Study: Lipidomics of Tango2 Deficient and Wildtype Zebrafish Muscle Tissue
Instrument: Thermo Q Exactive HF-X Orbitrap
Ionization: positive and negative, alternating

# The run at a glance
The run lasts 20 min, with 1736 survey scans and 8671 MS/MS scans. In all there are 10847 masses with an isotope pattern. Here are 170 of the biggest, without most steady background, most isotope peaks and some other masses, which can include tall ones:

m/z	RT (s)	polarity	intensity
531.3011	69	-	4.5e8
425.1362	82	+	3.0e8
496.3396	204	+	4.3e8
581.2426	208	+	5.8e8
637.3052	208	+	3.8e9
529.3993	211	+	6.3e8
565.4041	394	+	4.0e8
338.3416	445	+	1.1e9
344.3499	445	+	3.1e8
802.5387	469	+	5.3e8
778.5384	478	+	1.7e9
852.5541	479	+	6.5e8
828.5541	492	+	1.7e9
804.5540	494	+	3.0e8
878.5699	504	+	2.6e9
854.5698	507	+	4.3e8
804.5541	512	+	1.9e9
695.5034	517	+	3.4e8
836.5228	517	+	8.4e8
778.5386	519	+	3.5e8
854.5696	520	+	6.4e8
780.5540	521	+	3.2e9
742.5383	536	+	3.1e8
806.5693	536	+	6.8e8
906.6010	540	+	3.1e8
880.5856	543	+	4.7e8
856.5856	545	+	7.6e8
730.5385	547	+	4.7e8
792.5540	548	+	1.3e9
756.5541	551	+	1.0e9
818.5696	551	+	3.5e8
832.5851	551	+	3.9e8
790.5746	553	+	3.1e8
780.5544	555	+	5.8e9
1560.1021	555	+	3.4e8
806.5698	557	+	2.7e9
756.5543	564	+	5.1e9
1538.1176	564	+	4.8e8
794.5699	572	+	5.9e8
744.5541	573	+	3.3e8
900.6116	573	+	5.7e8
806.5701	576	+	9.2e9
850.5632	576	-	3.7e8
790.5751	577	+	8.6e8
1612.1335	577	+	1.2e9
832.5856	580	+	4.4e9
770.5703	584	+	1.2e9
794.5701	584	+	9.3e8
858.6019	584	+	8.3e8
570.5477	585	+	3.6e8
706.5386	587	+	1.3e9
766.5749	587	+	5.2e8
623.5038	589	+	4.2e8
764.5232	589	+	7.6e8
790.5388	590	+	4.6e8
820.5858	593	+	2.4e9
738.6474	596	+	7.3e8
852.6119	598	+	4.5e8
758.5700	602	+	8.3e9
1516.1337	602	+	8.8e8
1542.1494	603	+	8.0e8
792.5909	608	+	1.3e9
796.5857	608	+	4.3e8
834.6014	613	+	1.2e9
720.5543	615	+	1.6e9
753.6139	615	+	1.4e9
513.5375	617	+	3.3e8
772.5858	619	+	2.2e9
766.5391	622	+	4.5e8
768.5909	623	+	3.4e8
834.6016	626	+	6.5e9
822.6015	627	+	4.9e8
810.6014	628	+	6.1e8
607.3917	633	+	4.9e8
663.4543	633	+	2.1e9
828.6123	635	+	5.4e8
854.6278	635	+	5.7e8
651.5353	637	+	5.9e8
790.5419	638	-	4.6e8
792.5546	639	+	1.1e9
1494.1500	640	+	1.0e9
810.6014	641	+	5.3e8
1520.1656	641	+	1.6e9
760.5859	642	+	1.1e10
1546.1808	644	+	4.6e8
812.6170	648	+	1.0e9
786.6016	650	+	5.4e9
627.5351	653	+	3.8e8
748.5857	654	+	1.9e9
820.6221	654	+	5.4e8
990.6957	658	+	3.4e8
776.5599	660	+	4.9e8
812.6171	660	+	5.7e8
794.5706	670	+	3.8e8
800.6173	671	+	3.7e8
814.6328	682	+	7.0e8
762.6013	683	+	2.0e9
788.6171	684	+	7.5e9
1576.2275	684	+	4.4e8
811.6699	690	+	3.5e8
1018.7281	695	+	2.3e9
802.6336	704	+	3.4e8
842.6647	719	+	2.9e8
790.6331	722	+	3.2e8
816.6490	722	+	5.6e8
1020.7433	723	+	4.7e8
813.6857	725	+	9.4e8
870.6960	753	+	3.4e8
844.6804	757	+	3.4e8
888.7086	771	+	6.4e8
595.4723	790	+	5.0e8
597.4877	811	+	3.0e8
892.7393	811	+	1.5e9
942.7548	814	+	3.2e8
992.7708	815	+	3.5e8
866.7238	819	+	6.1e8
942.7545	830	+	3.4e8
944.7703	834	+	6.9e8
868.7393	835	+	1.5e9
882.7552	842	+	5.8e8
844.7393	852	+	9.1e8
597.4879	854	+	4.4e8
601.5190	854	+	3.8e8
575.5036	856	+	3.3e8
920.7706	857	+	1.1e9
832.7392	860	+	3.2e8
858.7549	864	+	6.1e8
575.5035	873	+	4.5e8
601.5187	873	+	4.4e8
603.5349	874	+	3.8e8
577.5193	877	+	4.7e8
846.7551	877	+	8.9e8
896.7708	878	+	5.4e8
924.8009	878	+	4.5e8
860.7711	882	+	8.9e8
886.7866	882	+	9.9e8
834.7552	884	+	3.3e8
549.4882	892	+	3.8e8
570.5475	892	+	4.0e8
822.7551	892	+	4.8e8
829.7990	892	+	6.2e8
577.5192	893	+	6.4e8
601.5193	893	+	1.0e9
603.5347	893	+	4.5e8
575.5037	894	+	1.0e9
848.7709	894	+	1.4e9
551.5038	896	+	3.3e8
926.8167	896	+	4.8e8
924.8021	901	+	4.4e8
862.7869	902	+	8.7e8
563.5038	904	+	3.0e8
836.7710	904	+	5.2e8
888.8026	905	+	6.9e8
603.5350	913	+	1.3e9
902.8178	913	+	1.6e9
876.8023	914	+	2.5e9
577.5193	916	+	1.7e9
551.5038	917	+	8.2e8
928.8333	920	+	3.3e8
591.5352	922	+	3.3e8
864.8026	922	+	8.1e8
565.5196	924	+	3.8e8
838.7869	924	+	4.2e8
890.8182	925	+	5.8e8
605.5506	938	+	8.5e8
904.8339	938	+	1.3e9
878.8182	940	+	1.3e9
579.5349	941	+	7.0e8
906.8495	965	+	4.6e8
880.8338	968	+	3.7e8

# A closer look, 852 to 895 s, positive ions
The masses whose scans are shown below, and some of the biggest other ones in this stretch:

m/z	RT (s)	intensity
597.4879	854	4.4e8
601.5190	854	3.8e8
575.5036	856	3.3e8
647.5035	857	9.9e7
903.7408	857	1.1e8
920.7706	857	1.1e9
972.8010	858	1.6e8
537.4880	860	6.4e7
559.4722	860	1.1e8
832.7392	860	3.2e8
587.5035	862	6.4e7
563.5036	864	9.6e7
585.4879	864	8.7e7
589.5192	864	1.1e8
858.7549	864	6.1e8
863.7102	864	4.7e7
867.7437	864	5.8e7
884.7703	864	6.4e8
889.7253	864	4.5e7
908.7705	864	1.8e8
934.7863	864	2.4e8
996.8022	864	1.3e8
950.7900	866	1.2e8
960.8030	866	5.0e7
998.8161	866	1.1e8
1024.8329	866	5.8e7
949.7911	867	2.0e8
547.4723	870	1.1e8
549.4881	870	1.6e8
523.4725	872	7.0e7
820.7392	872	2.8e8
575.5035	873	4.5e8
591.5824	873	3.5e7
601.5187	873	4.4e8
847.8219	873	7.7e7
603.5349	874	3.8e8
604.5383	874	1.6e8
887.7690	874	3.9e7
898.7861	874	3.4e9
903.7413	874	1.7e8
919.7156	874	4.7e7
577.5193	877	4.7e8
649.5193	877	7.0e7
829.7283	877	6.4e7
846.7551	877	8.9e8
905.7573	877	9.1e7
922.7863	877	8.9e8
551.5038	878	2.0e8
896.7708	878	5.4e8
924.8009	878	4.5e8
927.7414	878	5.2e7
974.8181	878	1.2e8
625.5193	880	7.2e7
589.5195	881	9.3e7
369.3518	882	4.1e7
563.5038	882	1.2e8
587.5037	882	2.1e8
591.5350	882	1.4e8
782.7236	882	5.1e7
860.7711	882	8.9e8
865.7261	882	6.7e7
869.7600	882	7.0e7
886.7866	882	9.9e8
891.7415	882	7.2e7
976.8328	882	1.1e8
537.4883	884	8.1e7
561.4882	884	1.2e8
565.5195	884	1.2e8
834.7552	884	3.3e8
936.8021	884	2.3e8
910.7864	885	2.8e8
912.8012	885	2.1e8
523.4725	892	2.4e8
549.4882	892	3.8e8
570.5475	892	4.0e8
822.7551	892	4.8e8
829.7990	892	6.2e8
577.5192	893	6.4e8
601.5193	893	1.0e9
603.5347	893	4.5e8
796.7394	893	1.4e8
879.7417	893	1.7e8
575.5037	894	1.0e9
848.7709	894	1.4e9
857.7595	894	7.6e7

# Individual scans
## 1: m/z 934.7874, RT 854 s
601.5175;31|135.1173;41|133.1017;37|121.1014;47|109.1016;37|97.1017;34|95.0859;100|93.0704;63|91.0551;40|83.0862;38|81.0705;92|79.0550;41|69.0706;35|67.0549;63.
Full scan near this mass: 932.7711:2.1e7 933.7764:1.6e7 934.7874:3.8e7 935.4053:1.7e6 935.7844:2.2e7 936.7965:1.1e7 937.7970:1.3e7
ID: Tentative composition C60H104NO6+.
Peak assignments:
  67.0549 C5H7+
  69.0706 C5H9+
  79.0550 C6H7+
  81.0705 C6H9+
  83.0862 C6H11+
  91.0551 C7H7+
  93.0704 C7H9+
  95.0859 C7H11+
  97.1017 C7H13+
  109.1016 C8H13+
  121.1014 C9H13+
  133.1017 C10H13+
  135.1173 C10H15+

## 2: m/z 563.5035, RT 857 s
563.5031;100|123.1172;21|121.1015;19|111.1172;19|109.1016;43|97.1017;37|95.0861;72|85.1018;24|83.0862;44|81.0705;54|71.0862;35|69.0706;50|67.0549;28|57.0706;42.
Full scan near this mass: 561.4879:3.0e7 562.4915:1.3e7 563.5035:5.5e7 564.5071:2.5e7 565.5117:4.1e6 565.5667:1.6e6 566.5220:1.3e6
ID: Composition C36H67O4+; not identified further. (p = 0.99). Likely class: Glycerolipids.
Peak assignments:
  57.0706 C4H9+
  67.0549 C5H7+
  69.0706 C5H9+
  71.0862 C5H11+
  81.0705 C6H9+
  83.0862 C6H11+
  85.1018 C6H13+
  95.0861 C7H11+
  97.1017 C7H13+
  109.1016 C8H13+
  111.1172 C8H15+
  121.1015 C9H13+
  123.1172 C9H15+
  563.5031 C36H67O4+ precursor

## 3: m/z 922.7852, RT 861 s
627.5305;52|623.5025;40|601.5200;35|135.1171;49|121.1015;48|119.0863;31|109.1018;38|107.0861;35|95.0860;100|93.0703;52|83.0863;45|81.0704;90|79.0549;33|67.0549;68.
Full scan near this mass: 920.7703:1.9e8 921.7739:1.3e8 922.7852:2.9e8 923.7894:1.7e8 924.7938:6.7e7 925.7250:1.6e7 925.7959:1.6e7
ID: Lipid: TG 56:7 (C59H100O6, [M+NH4]+).
Peak assignments:
  67.0549 C5H7+
  79.0549 C6H7+
  81.0704 C6H9+
  83.0863 C6H11+
  93.0703 C7H9+
  95.0860 C7H11+
  107.0861 C8H11+
  109.1018 C8H13+
  119.0863 C9H11+
  121.1015 C9H13+
  135.1171 C10H15+
  601.5200 C39H69O4+

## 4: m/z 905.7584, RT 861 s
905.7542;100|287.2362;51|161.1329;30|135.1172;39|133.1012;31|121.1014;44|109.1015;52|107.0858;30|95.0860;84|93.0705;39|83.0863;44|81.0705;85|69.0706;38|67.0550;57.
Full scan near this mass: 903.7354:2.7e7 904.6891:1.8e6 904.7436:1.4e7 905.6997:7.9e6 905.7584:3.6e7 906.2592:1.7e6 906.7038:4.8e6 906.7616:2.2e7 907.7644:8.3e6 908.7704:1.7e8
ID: Elutes with scan 3, and the two masses fit one molecule, C59H100O6, as [M+NH4]+ there and [M+H]+ here. From this scan alone: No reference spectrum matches. No confident formula. By mass alone: 161.1329 C12H17+, 135.1172 C10H15+, 133.1012 C10H13+, 121.1014 C9H13+, 109.1015 C8H13+, 107.0858 C8H11+, 95.0860 C7H11+, 93.0705 C7H9+, 83.0863 C6H11+, 81.0705 C6H9+, 69.0706 C5H9+, 67.0550 C5H7+.

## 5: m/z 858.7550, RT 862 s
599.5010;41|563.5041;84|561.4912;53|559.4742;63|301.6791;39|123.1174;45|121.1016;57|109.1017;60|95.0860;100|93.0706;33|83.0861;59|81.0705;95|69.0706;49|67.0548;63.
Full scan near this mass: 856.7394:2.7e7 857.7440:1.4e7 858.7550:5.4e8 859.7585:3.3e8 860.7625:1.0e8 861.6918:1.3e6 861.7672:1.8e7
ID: Tentative composition C54H100NO6+.
Peak assignments:
  67.0548 C5H7+
  69.0706 C5H9+
  81.0705 C6H9+
  83.0861 C6H11+
  93.0706 C7H9+
  95.0860 C7H11+
  109.1017 C8H13+
  121.1016 C9H13+
  123.1174 C9H15+
  559.4742 C36H63O4+
  561.4912 C36H65O4+
  563.5041 C36H67O4+

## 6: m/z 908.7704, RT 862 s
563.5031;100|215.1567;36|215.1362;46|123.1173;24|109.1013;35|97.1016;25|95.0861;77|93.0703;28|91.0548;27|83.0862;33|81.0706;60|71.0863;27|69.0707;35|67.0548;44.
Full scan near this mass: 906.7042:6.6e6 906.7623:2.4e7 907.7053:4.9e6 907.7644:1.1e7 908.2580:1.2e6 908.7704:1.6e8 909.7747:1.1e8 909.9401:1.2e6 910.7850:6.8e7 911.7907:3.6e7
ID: C58H102NO6+; most likely C58H98O6 as [M+NH4]+. No structure assigned. (p = 0.97). Likely class: Glycerolipids.
Peak assignments:
  67.0548 C5H7+
  69.0707 C5H9+
  71.0863 C5H11+
  81.0706 C6H9+
  83.0862 C6H11+
  91.0548 C7H7+
  93.0703 C7H9+
  95.0861 C7H11+
  97.1016 C7H13+
  109.1013 C8H13+
  123.1173 C9H15+
  563.5031 C36H67O4+

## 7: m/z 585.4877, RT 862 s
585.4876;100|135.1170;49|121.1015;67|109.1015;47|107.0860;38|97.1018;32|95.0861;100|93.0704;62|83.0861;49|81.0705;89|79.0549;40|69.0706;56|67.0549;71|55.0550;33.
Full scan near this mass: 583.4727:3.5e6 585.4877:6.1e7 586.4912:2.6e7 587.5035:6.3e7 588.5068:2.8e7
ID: C38H65O4+; most likely C38H66O5 as [M+H-H2O]+. No structure assigned. (p = 0.92). Likely class: Glycerolipids.
Peak assignments:
  55.0550 C4H7+
  67.0549 C5H7+
  69.0706 C5H9+
  79.0549 C6H7+
  81.0705 C6H9+
  83.0861 C6H11+
  93.0704 C7H9+
  95.0861 C7H11+
  97.1018 C7H13+
  107.0860 C8H11+
  109.1015 C8H13+
  121.1015 C9H13+
  135.1170 C10H15+
  585.4876 C38H65O4+ precursor

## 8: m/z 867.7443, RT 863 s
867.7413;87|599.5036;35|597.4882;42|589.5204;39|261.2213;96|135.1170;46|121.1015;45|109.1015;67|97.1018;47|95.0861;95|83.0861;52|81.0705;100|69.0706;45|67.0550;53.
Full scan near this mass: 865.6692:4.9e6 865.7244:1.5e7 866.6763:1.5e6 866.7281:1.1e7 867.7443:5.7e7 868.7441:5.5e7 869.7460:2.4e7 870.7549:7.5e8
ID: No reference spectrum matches. No confident formula. By mass alone: 135.1170 C10H15+, 121.1015 C9H13+, 109.1015 C8H13+, 97.1018 C7H13+, 95.0861 C7H11+, 83.0861 C6H11+, 81.0705 C6H9+, 69.0706 C5H9+, 67.0550 C5H7+.

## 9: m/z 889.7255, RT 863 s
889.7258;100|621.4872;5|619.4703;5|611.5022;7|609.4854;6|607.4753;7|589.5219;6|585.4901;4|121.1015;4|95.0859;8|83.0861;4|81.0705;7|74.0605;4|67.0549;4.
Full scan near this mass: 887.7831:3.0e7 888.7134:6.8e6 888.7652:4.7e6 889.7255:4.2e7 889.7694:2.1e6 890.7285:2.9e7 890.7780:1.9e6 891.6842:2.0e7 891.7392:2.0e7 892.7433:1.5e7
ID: Tentative composition C56H98NaO6+.
Peak assignments:
  67.0549 C5H7+
  81.0705 C6H9+
  83.0861 C6H11+
  95.0859 C7H11+
  121.1015 C9H13+
  589.5219 C38H69O4+
  607.4753 C40H63O4+
  609.4854 C38H66NaO4+
  611.5022 C38H68NaO4+
  619.4703 C39H64NaO4+
  621.4872 C39H66NaO4+
  889.7258 C56H98NaO6+ precursor

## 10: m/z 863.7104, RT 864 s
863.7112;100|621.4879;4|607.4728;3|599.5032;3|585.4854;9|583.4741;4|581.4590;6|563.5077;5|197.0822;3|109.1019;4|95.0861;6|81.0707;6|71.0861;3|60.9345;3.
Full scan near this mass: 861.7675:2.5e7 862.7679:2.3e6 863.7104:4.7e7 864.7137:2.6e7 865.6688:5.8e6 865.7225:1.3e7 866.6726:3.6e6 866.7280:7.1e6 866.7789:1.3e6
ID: Tentative composition C54H96NaO6+.
Peak assignments:
  71.0861 C5H11+
  81.0707 C6H9+
  95.0861 C7H11+
  109.1019 C8H13+
  197.0822 C10H13O4+
  563.5077 C36H67O4+
  581.4590 C38H61O4+
  585.4854 C36H66NaO4+
  607.4728 C38H64NaO4+
  621.4879 C39H66NaO4+
  863.7112 C54H96NaO6+ precursor

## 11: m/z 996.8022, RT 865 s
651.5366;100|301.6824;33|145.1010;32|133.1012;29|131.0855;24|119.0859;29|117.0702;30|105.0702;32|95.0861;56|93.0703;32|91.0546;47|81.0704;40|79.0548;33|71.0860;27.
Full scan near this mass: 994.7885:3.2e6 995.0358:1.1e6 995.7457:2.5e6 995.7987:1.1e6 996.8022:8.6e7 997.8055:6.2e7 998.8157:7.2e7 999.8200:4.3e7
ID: Tentative composition C65H106NO6+.
Peak assignments:
  71.0860 C5H11+
  79.0548 C6H7+
  81.0704 C6H9+
  91.0546 C7H7+
  93.0703 C7H9+
  95.0861 C7H11+
  105.0702 C8H9+
  117.0702 C9H9+
  119.0859 C9H11+
  131.0855 C10H11+
  133.1012 C10H13+
  145.1010 C11H13+
  651.5366 C43H71O4+

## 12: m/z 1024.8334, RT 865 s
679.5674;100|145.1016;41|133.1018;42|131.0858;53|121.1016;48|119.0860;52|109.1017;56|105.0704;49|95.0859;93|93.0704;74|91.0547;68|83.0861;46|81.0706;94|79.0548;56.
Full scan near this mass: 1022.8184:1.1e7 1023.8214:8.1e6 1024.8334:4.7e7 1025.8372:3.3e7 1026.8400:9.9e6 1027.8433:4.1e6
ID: Tentative composition C67H110NO6+.
Peak assignments:
  79.0548 C6H7+
  81.0706 C6H9+
  83.0861 C6H11+
  91.0547 C7H7+
  93.0704 C7H9+
  95.0859 C7H11+
  105.0704 C8H9+
  109.1017 C8H13+
  119.0860 C9H11+
  121.1016 C9H13+
  131.0858 C10H11+
  133.1018 C10H13+
  145.1016 C11H13+
  679.5674 C45H75O4+

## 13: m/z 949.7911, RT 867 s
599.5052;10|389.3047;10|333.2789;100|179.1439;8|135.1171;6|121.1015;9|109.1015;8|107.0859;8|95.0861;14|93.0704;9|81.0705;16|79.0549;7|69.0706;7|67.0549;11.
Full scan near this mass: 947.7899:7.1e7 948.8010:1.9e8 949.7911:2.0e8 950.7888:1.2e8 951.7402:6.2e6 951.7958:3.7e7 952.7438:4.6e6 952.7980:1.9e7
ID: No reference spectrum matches. No confident formula. By mass alone: 135.1171 C10H15+, 121.1015 C9H13+, 109.1015 C8H13+, 107.0859 C8H11+, 95.0861 C7H11+, 93.0704 C7H9+, 81.0705 C6H9+, 79.0549 C6H7+, 69.0706 C5H9+, 67.0549 C5H7+.

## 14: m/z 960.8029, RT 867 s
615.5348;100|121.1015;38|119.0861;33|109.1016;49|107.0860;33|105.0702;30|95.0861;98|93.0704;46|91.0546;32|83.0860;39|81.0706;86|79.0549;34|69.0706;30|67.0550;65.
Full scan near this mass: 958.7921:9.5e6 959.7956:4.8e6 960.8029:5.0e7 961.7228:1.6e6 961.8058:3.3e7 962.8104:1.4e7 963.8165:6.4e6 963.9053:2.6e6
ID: C62H106NO6+; most likely C62H102O6 as [M+NH4]+. No structure assigned. (p = 0.97). Likely class: Glycerolipids.
Peak assignments:
  67.0550 C5H7+
  69.0706 C5H9+
  79.0549 C6H7+
  81.0706 C6H9+
  83.0860 C6H11+
  91.0546 C7H7+
  93.0704 C7H9+
  95.0861 C7H11+
  105.0702 C8H9+
  107.0860 C8H11+
  109.1016 C8H13+
  119.0861 C9H11+
  121.1015 C9H13+
  615.5348 C40H71O4+

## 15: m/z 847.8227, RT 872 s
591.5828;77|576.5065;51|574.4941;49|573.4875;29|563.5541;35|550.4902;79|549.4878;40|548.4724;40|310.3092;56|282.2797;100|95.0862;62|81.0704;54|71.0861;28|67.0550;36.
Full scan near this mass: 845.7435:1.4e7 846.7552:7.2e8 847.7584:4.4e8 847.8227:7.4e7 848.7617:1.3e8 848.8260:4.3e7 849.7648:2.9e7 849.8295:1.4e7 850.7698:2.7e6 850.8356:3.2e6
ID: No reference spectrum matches. No confident formula. By mass alone: 95.0862 C7H11+, 81.0704 C6H9+, 71.0861 C5H11+, 67.0550 C5H7+. The spectrum may be mixed.

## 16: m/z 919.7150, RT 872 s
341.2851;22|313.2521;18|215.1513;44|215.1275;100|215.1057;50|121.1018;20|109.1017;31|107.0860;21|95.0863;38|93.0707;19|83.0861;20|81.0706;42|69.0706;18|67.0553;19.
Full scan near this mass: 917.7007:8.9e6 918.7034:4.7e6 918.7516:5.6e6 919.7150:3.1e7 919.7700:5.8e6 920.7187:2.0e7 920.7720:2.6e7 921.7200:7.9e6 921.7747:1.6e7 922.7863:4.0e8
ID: Composition C57H100KO6+; not identified further. (p = 0.97). Likely class: Glycerolipids. This ion alone may not settle the call.
Peak assignments:
  67.0553 C5H7+
  69.0706 C5H9+
  81.0706 C6H9+
  83.0861 C6H11+
  93.0707 C7H9+
  95.0863 C7H11+
  107.0860 C8H11+
  109.1017 C8H13+
  121.1018 C9H13+
  215.1057 C9H20KO3+
  341.2851 C24H37O+

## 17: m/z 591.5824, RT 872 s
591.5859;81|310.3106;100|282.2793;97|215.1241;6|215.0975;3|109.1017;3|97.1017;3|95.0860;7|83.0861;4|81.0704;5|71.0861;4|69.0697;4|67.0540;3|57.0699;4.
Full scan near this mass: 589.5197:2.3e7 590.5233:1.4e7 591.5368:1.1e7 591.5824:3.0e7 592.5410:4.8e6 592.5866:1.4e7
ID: Tentative composition C38H75N2O2+. (p = 0.68).
Peak assignments:
  57.0699 C4H9+
  81.0704 C6H9+
  83.0861 C6H11+
  95.0860 C7H11+
  282.2793 C18H36NO+
  310.3106 C20H40NO+
  591.5859 C38H75N2O2+ precursor

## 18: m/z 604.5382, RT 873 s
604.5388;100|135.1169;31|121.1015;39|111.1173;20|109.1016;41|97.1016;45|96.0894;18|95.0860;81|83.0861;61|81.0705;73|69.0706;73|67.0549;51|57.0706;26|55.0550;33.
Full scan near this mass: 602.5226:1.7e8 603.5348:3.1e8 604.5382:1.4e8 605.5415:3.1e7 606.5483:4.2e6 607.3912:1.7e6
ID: Tentative composition C39H71O4+.

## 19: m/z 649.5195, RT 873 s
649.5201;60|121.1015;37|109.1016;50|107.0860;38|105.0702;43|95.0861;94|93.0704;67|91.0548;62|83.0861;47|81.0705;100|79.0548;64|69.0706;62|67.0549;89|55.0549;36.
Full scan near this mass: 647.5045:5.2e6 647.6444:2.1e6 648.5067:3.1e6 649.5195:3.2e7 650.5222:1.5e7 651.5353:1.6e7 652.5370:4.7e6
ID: Tentative composition C41H70NaO4+. This ion alone may not settle the call. (p = 0.85).
Peak assignments:
  55.0549 C4H7+
  67.0549 C5H7+
  69.0706 C5H9+
  79.0548 C6H7+
  81.0705 C6H9+
  83.0861 C6H11+
  91.0548 C7H7+
  93.0704 C7H9+
  95.0861 C7H11+
  105.0702 C8H9+
  107.0860 C8H11+
  109.1016 C8H13+
  121.1015 C9H13+
  649.5201 C41H70NaO4+ precursor

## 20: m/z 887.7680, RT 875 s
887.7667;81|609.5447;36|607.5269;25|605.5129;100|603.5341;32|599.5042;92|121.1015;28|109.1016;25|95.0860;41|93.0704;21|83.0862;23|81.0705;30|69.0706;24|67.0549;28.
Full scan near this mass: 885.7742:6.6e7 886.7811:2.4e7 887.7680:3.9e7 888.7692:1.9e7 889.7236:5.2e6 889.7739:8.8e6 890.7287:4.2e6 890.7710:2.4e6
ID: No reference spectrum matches. No confident formula. By mass alone: 121.1015 C9H13+, 109.1016 C8H13+, 95.0860 C7H11+, 93.0704 C7H9+, 83.0862 C6H11+, 81.0705 C6H9+, 69.0706 C5H9+, 67.0549 C5H7+.

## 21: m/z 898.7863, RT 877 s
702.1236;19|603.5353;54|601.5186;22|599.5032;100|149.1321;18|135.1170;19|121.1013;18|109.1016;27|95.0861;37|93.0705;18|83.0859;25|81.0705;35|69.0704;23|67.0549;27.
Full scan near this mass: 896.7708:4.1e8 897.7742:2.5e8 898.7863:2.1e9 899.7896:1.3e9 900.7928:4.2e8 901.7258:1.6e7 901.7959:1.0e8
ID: Elutes with scan 16, and together they fit one molecule, C57H100O6, as [M+K]+ there and [M+NH4]+ here. Lipid: TG 54:5 (C57H100O6, [M+NH4]+).
Peak assignments:
  67.0549 C5H7+
  69.0704 C5H9+
  81.0705 C6H9+
  83.0859 C6H11+
  93.0705 C7H9+
  95.0861 C7H11+
  109.1016 C8H13+
  121.1013 C9H13+
  135.1170 C10H15+
  149.1321 C11H17+
  599.5032 C39H67O4+
  603.5353 C39H71O4+

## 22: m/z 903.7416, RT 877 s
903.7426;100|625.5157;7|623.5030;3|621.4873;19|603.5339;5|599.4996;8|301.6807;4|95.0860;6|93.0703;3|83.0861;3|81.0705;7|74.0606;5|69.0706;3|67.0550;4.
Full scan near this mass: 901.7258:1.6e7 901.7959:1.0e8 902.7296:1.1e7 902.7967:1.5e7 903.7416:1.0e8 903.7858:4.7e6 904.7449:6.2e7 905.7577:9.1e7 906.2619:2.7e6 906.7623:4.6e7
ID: Comes out with scan 21, and together they fit one molecule, C57H100O6, as [M+NH4]+ there and [M+Na]+ here. So this ion is probably C57H100NaO6+.
Peak assignments:
  67.0550 C5H7+
  69.0706 C5H9+
  81.0705 C6H9+
  83.0861 C6H11+
  93.0703 C7H9+
  95.0860 C7H11+
  603.5339 C37H72NaO4+
  621.4873 C39H66NaO4+
  903.7426 C57H100NaO6+ precursor

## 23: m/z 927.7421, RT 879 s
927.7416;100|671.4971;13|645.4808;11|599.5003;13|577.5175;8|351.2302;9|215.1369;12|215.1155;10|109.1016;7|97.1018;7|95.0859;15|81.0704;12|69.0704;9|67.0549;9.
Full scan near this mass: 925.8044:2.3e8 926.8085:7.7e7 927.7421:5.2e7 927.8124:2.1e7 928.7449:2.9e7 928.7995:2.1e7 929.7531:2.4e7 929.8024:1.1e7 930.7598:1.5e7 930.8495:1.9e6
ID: This mass peaks at the same time as that of scan 3, and together they fit one molecule, C59H100O6, as [M+NH4]+ there and [M+Na]+ here. That would make the ion C59H100NaO6+.
Peak assignments:
  67.0549 C5H7+
  69.0704 C5H9+
  81.0704 C6H9+
  95.0859 C7H11+
  97.1018 C7H13+
  109.1016 C8H13+
  351.2302 C22H32NaO2+
  577.5175 C35H70NaO4+
  927.7416 C59H100NaO6+ precursor

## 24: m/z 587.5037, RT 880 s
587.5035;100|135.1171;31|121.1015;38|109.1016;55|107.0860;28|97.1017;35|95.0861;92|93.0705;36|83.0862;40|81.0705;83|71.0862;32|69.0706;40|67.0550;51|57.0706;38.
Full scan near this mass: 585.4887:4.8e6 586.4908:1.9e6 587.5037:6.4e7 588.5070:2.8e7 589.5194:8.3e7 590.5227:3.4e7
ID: Composition C38H67O4+; not identified further. (p = 0.97). Likely class: Glycerolipids.
Peak assignments:
  57.0706 C4H9+
  67.0550 C5H7+
  69.0706 C5H9+
  71.0862 C5H11+
  81.0705 C6H9+
  83.0862 C6H11+
  93.0705 C7H9+
  95.0861 C7H11+
  97.1017 C7H13+
  107.0860 C8H11+
  109.1016 C8H13+
  121.1015 C9H13+
  135.1171 C10H15+
  587.5035 C38H67O4+ precursor

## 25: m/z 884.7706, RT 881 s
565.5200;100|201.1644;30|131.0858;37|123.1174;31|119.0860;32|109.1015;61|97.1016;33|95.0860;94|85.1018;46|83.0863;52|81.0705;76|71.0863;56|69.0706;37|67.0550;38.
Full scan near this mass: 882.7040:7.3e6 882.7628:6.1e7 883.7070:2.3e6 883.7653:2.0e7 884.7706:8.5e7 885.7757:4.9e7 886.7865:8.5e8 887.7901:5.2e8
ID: This mass peaks at the same time as that of scan 9, and the two masses fit one molecule, C56H98O6, as [M+Na]+ there and [M+NH4]+ here. So this ion is probably C56H102NO6+.
Peak assignments:
  67.0550 C5H7+
  69.0706 C5H9+
  71.0863 C5H11+
  81.0705 C6H9+
  83.0863 C6H11+
  85.1018 C6H13+
  95.0860 C7H11+
  97.1016 C7H13+
  109.1015 C8H13+
  119.0860 C9H11+
  123.1174 C9H15+
  131.0858 C10H11+
  201.1644 C15H21+
  565.5200 C36H69O4+

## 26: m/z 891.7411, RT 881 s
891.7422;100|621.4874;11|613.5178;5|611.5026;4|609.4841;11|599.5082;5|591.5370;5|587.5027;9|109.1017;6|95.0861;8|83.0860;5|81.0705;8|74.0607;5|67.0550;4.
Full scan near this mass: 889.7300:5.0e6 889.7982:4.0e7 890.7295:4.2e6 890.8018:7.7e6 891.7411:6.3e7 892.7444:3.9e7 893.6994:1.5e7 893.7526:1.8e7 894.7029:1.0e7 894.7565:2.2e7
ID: C56H100NaO6+; most likely C56H100O6 as [M+Na]+. No structure assigned. (p = 0.83). Likely class: Glycerolipids.
Peak assignments:
  67.0550 C5H7+
  81.0705 C6H9+
  83.0860 C6H11+
  95.0861 C7H11+
  109.1017 C8H13+
  587.5027 C36H68NaO4+
  599.5082 C39H67O4+
  611.5026 C38H68NaO4+
  613.5178 C38H70NaO4+
  621.4874 C39H66NaO4+
  891.7422 C56H100NaO6+ precursor

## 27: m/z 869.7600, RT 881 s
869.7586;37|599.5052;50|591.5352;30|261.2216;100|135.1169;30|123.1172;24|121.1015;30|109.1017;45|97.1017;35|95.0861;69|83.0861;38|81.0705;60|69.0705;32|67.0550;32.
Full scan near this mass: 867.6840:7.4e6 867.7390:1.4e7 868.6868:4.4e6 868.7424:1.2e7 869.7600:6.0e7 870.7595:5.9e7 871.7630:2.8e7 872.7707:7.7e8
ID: Elutes with scan 26, and the two masses fit one molecule, C56H100O6, as [M+Na]+ there and [M+H]+ here. So this ion is probably C56H101O6+.
Peak assignments:
  67.0550 C5H7+
  69.0705 C5H9+
  81.0705 C6H9+
  83.0861 C6H11+
  95.0861 C7H11+
  97.1017 C7H13+
  109.1017 C8H13+
  121.1015 C9H13+
  123.1172 C9H15+
  135.1169 C10H15+
  261.2216 C18H29O+
  591.5352 C38H71O4+
  599.5052 C39H67O4+
  869.7586 C56H101O6+ precursor

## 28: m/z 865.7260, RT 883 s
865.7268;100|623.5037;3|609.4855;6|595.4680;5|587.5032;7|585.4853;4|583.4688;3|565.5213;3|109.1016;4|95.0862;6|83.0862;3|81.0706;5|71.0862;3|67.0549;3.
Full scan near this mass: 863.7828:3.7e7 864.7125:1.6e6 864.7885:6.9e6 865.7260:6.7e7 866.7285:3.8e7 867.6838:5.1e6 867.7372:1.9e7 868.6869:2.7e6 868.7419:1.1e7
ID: Tentative composition C54H98NaO6+.
Peak assignments:
  67.0549 C5H7+
  71.0862 C5H11+
  81.0706 C6H9+
  83.0862 C6H11+
  95.0862 C7H11+
  109.1016 C8H13+
  585.4853 C36H66NaO4+
  609.4855 C38H66NaO4+
  623.5037 C39H68NaO4+
  865.7268 C54H98NaO6+ precursor

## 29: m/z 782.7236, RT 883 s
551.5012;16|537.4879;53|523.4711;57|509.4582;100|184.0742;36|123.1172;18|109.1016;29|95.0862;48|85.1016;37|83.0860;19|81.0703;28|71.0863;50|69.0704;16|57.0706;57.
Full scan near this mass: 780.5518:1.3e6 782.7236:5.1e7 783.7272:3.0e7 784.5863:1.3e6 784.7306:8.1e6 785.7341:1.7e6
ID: triacylglycerol; TG 45:0; C48H92O6; [M+NH4]+. Sum composition; the individual chains are not resolved.
Peak assignments:
  57.0706 C4H9+
  69.0704 C5H9+
  71.0863 C5H11+
  81.0703 C6H9+
  83.0860 C6H11+
  85.1016 C6H13+
  95.0862 C7H11+
  109.1016 C8H13+
  123.1172 C9H15+
  509.4582 C32H61O4+
  537.4879 C34H65O4+

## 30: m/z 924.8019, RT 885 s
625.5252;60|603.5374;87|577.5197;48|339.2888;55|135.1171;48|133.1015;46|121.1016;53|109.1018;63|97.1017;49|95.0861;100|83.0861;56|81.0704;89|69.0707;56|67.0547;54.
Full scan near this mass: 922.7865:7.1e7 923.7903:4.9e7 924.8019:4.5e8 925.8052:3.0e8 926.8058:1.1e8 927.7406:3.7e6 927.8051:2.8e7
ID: Level 3: TG 56:6 | C59H102O6 | [M+NH4]+.
Peak assignments:
  67.0547 C5H7+
  69.0707 C5H9+
  81.0704 C6H9+
  83.0861 C6H11+
  95.0861 C7H11+
  97.1017 C7H13+
  109.1018 C8H13+
  121.1016 C9H13+
  133.1015 C10H13+
  135.1171 C10H15+
  577.5197 C37H69O4+
  603.5374 C39H71O4+

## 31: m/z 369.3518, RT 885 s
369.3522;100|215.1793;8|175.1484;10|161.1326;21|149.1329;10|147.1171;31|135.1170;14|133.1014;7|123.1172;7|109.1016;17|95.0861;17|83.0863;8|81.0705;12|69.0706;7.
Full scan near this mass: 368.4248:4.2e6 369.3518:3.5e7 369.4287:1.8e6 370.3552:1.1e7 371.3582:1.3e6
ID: Composition C27H45+; not identified further. (p = 1.00). Likely class: Steroids and steroid derivatives.
Peak assignments:
  69.0706 C5H9+
  81.0705 C6H9+
  83.0863 C6H11+
  95.0861 C7H11+
  109.1016 C8H13+
  123.1172 C9H15+
  133.1014 C10H13+
  135.1170 C10H15+
  147.1171 C11H15+
  149.1329 C11H17+
  161.1326 C12H17+
  175.1484 C13H19+ (loss of C14H26)
  215.1793 C16H23+ (loss of C11H22)
  369.3522 C27H45+ precursor

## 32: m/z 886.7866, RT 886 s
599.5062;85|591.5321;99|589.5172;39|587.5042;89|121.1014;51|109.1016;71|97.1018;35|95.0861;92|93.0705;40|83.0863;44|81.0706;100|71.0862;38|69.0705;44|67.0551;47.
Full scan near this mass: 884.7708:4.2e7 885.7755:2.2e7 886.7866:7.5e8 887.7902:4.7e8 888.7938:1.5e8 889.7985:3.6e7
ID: Comes out with scan 26, and together they fit one molecule, C56H100O6, as [M+Na]+ there and [M+NH4]+ here. [M+NH4]+ of TG 53:4, C56H100O6 (rule-based lipid annotation). Sum composition; the individual chains are not resolved.
Peak assignments:
  67.0551 C5H7+
  69.0705 C5H9+
  71.0862 C5H11+
  81.0706 C6H9+
  83.0863 C6H11+
  93.0705 C7H9+
  95.0861 C7H11+
  97.1018 C7H13+
  109.1016 C8H13+
  121.1014 C9H13+
  587.5042 C38H67O4+
  599.5062 C39H67O4+

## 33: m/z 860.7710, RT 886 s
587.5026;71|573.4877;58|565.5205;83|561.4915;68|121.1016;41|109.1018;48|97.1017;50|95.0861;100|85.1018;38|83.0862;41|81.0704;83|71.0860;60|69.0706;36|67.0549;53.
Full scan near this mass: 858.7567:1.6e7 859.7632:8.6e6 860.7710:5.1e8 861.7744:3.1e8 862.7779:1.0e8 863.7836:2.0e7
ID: triacylglycerol; TG 51:3; C54H98O6; [M+NH4]+.
Peak assignments:
  67.0549 C5H7+
  69.0706 C5H9+
  71.0860 C5H11+
  81.0704 C6H9+
  83.0862 C6H11+
  85.1018 C6H13+
  95.0861 C7H11+
  97.1017 C7H13+
  109.1018 C8H13+
  121.1016 C9H13+
  561.4915 C36H65O4+
  565.5205 C36H69O4+
  573.4877 C37H65O4+

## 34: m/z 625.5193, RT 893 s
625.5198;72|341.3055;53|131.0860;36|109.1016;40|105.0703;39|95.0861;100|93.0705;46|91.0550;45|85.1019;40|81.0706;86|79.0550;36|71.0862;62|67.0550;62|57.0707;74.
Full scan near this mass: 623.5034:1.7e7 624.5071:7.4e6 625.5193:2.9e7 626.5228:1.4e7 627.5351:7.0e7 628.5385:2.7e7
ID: Composition C41H69O4+; not identified further. (p = 0.99). Likely class: Glycerolipids.
Peak assignments:
  57.0707 C4H9+
  67.0550 C5H7+
  71.0862 C5H11+
  79.0550 C6H7+
  81.0706 C6H9+
  85.1019 C6H13+
  91.0550 C7H7+
  93.0705 C7H9+
  95.0861 C7H11+
  105.0703 C8H9+
  109.1016 C8H13+
  131.0860 C10H11+
  341.3055 C21H41O3+
  625.5198 C41H69O4+ precursor

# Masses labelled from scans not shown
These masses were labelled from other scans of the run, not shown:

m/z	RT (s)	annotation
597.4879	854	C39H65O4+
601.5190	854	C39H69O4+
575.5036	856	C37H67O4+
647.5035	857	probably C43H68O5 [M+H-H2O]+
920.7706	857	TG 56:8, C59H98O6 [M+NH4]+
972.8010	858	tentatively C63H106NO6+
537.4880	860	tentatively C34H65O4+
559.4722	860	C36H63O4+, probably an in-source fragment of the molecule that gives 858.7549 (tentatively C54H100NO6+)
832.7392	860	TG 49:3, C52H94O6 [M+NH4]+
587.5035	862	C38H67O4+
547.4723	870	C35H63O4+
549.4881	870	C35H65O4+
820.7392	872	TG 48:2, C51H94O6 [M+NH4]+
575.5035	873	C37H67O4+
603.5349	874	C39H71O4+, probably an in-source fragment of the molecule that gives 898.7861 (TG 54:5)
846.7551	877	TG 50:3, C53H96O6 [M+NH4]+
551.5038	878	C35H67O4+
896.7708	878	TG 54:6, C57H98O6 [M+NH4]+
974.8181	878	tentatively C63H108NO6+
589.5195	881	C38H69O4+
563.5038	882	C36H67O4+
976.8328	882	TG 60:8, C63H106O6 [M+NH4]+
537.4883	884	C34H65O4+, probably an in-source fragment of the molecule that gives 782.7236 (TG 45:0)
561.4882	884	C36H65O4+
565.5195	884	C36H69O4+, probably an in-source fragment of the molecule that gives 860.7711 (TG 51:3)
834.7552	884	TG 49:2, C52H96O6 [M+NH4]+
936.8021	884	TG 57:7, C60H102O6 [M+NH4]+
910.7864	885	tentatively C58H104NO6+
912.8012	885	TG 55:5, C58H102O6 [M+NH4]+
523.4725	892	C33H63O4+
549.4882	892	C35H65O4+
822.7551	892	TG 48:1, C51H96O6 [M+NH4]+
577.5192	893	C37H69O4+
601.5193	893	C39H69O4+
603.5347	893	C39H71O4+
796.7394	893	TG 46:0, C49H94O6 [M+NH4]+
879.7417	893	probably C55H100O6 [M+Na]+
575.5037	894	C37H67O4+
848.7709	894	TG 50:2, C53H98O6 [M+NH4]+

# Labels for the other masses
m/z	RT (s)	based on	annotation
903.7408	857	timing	probably [M+H]+ of the molecule that gives 920.7706 (TG 56:8)
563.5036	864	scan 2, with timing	C36H67O4+, probably an in-source fragment of the molecule that gives 908.7705 (C58H98O6)
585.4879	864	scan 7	probably C38H66O5 [M+H-H2O]+
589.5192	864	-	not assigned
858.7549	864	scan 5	tentatively C54H100NO6+
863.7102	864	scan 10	tentatively C54H96NaO6+
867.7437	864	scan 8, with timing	probably [M+H]+ of the molecule that gives 884.7703 (tentatively C56H98O6)
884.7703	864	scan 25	tentatively C56H102NO6+, which with 867.7437 and 889.7253 fits [M+NH4]+ of C56H98O6
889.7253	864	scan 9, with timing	probably [M+Na]+ of the molecule that gives 884.7703 (tentatively C56H98O6)
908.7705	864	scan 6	probably C58H98O6 [M+NH4]+
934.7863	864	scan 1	tentatively C60H104NO6+
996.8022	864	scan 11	tentatively C65H106NO6+
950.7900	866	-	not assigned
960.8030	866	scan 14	probably C62H102O6 [M+NH4]+
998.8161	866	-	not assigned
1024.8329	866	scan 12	tentatively C67H110NO6+
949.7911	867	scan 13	not assigned
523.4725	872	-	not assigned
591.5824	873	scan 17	tentatively C38H75N2O2+
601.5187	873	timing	probably an in-source fragment of the molecule that gives 922.7863 (TG 56:7)
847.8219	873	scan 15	not assigned
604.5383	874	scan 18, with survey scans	probably an isotope peak of 603.5349
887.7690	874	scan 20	not assigned
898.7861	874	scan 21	TG 54:5, C57H100O6 [M+NH4]+
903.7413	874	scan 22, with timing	probably [M+Na]+ of the molecule that gives 898.7861 (TG 54:5)
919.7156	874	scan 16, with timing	probably [M+K]+ of the molecule that gives 898.7861 (TG 54:5)
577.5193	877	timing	probably an in-source fragment of the molecule that gives 924.8009 (TG 56:6)
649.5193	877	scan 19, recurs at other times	tentatively C41H70NaO4+ (perhaps background, or a peak's tail)
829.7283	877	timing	probably [M+H]+ of the molecule that gives 846.7551 (TG 50:3)
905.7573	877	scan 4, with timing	probably [M+H]+ of the molecule that gives 922.7863 (TG 56:7)
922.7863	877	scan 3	TG 56:7, C59H100O6 [M+NH4]+
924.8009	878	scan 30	TG 56:6, C59H102O6 [M+NH4]+
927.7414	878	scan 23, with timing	probably [M+Na]+ of the molecule that gives 922.7863 (TG 56:7)
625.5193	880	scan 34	C41H69O4+
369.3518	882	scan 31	C27H45+
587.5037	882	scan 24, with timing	C38H67O4+, probably an in-source fragment of the molecule that gives 886.7866 (TG 53:4)
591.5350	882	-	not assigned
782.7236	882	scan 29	TG 45:0, C48H92O6 [M+NH4]+
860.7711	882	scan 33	TG 51:3, C54H98O6 [M+NH4]+
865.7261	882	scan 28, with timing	probably [M+Na]+ of the molecule that gives 860.7711 (TG 51:3)
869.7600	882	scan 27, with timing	probably [M+H]+ of the molecule that gives 886.7866 (TG 53:4)
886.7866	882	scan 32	TG 53:4, C56H100O6 [M+NH4]+
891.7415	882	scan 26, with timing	probably [M+Na]+ of the molecule that gives 886.7866 (TG 53:4)
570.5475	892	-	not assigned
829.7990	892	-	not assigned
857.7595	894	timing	probably [M+H]+ of the molecule that gives 879.7417 (C55H100O6)

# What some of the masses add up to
- At 857 s, 2 masses probably come from one molecule, TG 56:8 (C59H98O6): 920.7706 [M+NH4]+ and 903.7408 [M+H]+.
- At 864 s, 2 masses probably come from one molecule, C58H98O6: 908.7705 [M+NH4]+ and 563.5036 fragment.
- At 864 s, 3 masses probably come from one molecule, C56H98O6: 884.7703 [M+NH4]+, 867.7437 [M+H]+ and 889.7253 [M+Na]+.
- At 874 s, 4 masses probably come from one molecule, TG 54:5 (C57H100O6): 898.7861 [M+NH4]+, 903.7413 [M+Na]+, 919.7156 [M+K]+ and 603.5349 fragment.
- At 877 s, 4 masses probably come from one molecule, TG 56:7 (C59H100O6): 922.7863 [M+NH4]+, 905.7573 [M+H]+, 927.7414 [M+Na]+ and 601.5187 fragment.
- At 877 s, 2 masses probably come from one molecule, TG 50:3 (C53H96O6): 846.7551 [M+NH4]+ and 829.7283 [M+H]+.
- At 878 s, 2 masses probably come from one molecule, TG 56:6 (C59H102O6): 924.8009 [M+NH4]+ and 577.5193 fragment.
- At 882 s, 4 masses probably come from one molecule, TG 53:4 (C56H100O6): 886.7866 [M+NH4]+, 869.7600 [M+H]+, 891.7415 [M+Na]+ and 587.5037 fragment.
- At 882 s, 3 masses probably come from one molecule, TG 51:3 (C54H98O6): 860.7711 [M+NH4]+, 865.7261 [M+Na]+ and 565.5195 fragment.
- At 882 s, 2 masses probably come from one molecule, TG 45:0 (C48H92O6): 782.7236 [M+NH4]+ and 537.4883 fragment.
- At 893 s, 2 masses probably come from one molecule, C55H100O6: 879.7417 [M+Na]+ and 857.7595 [M+H]+.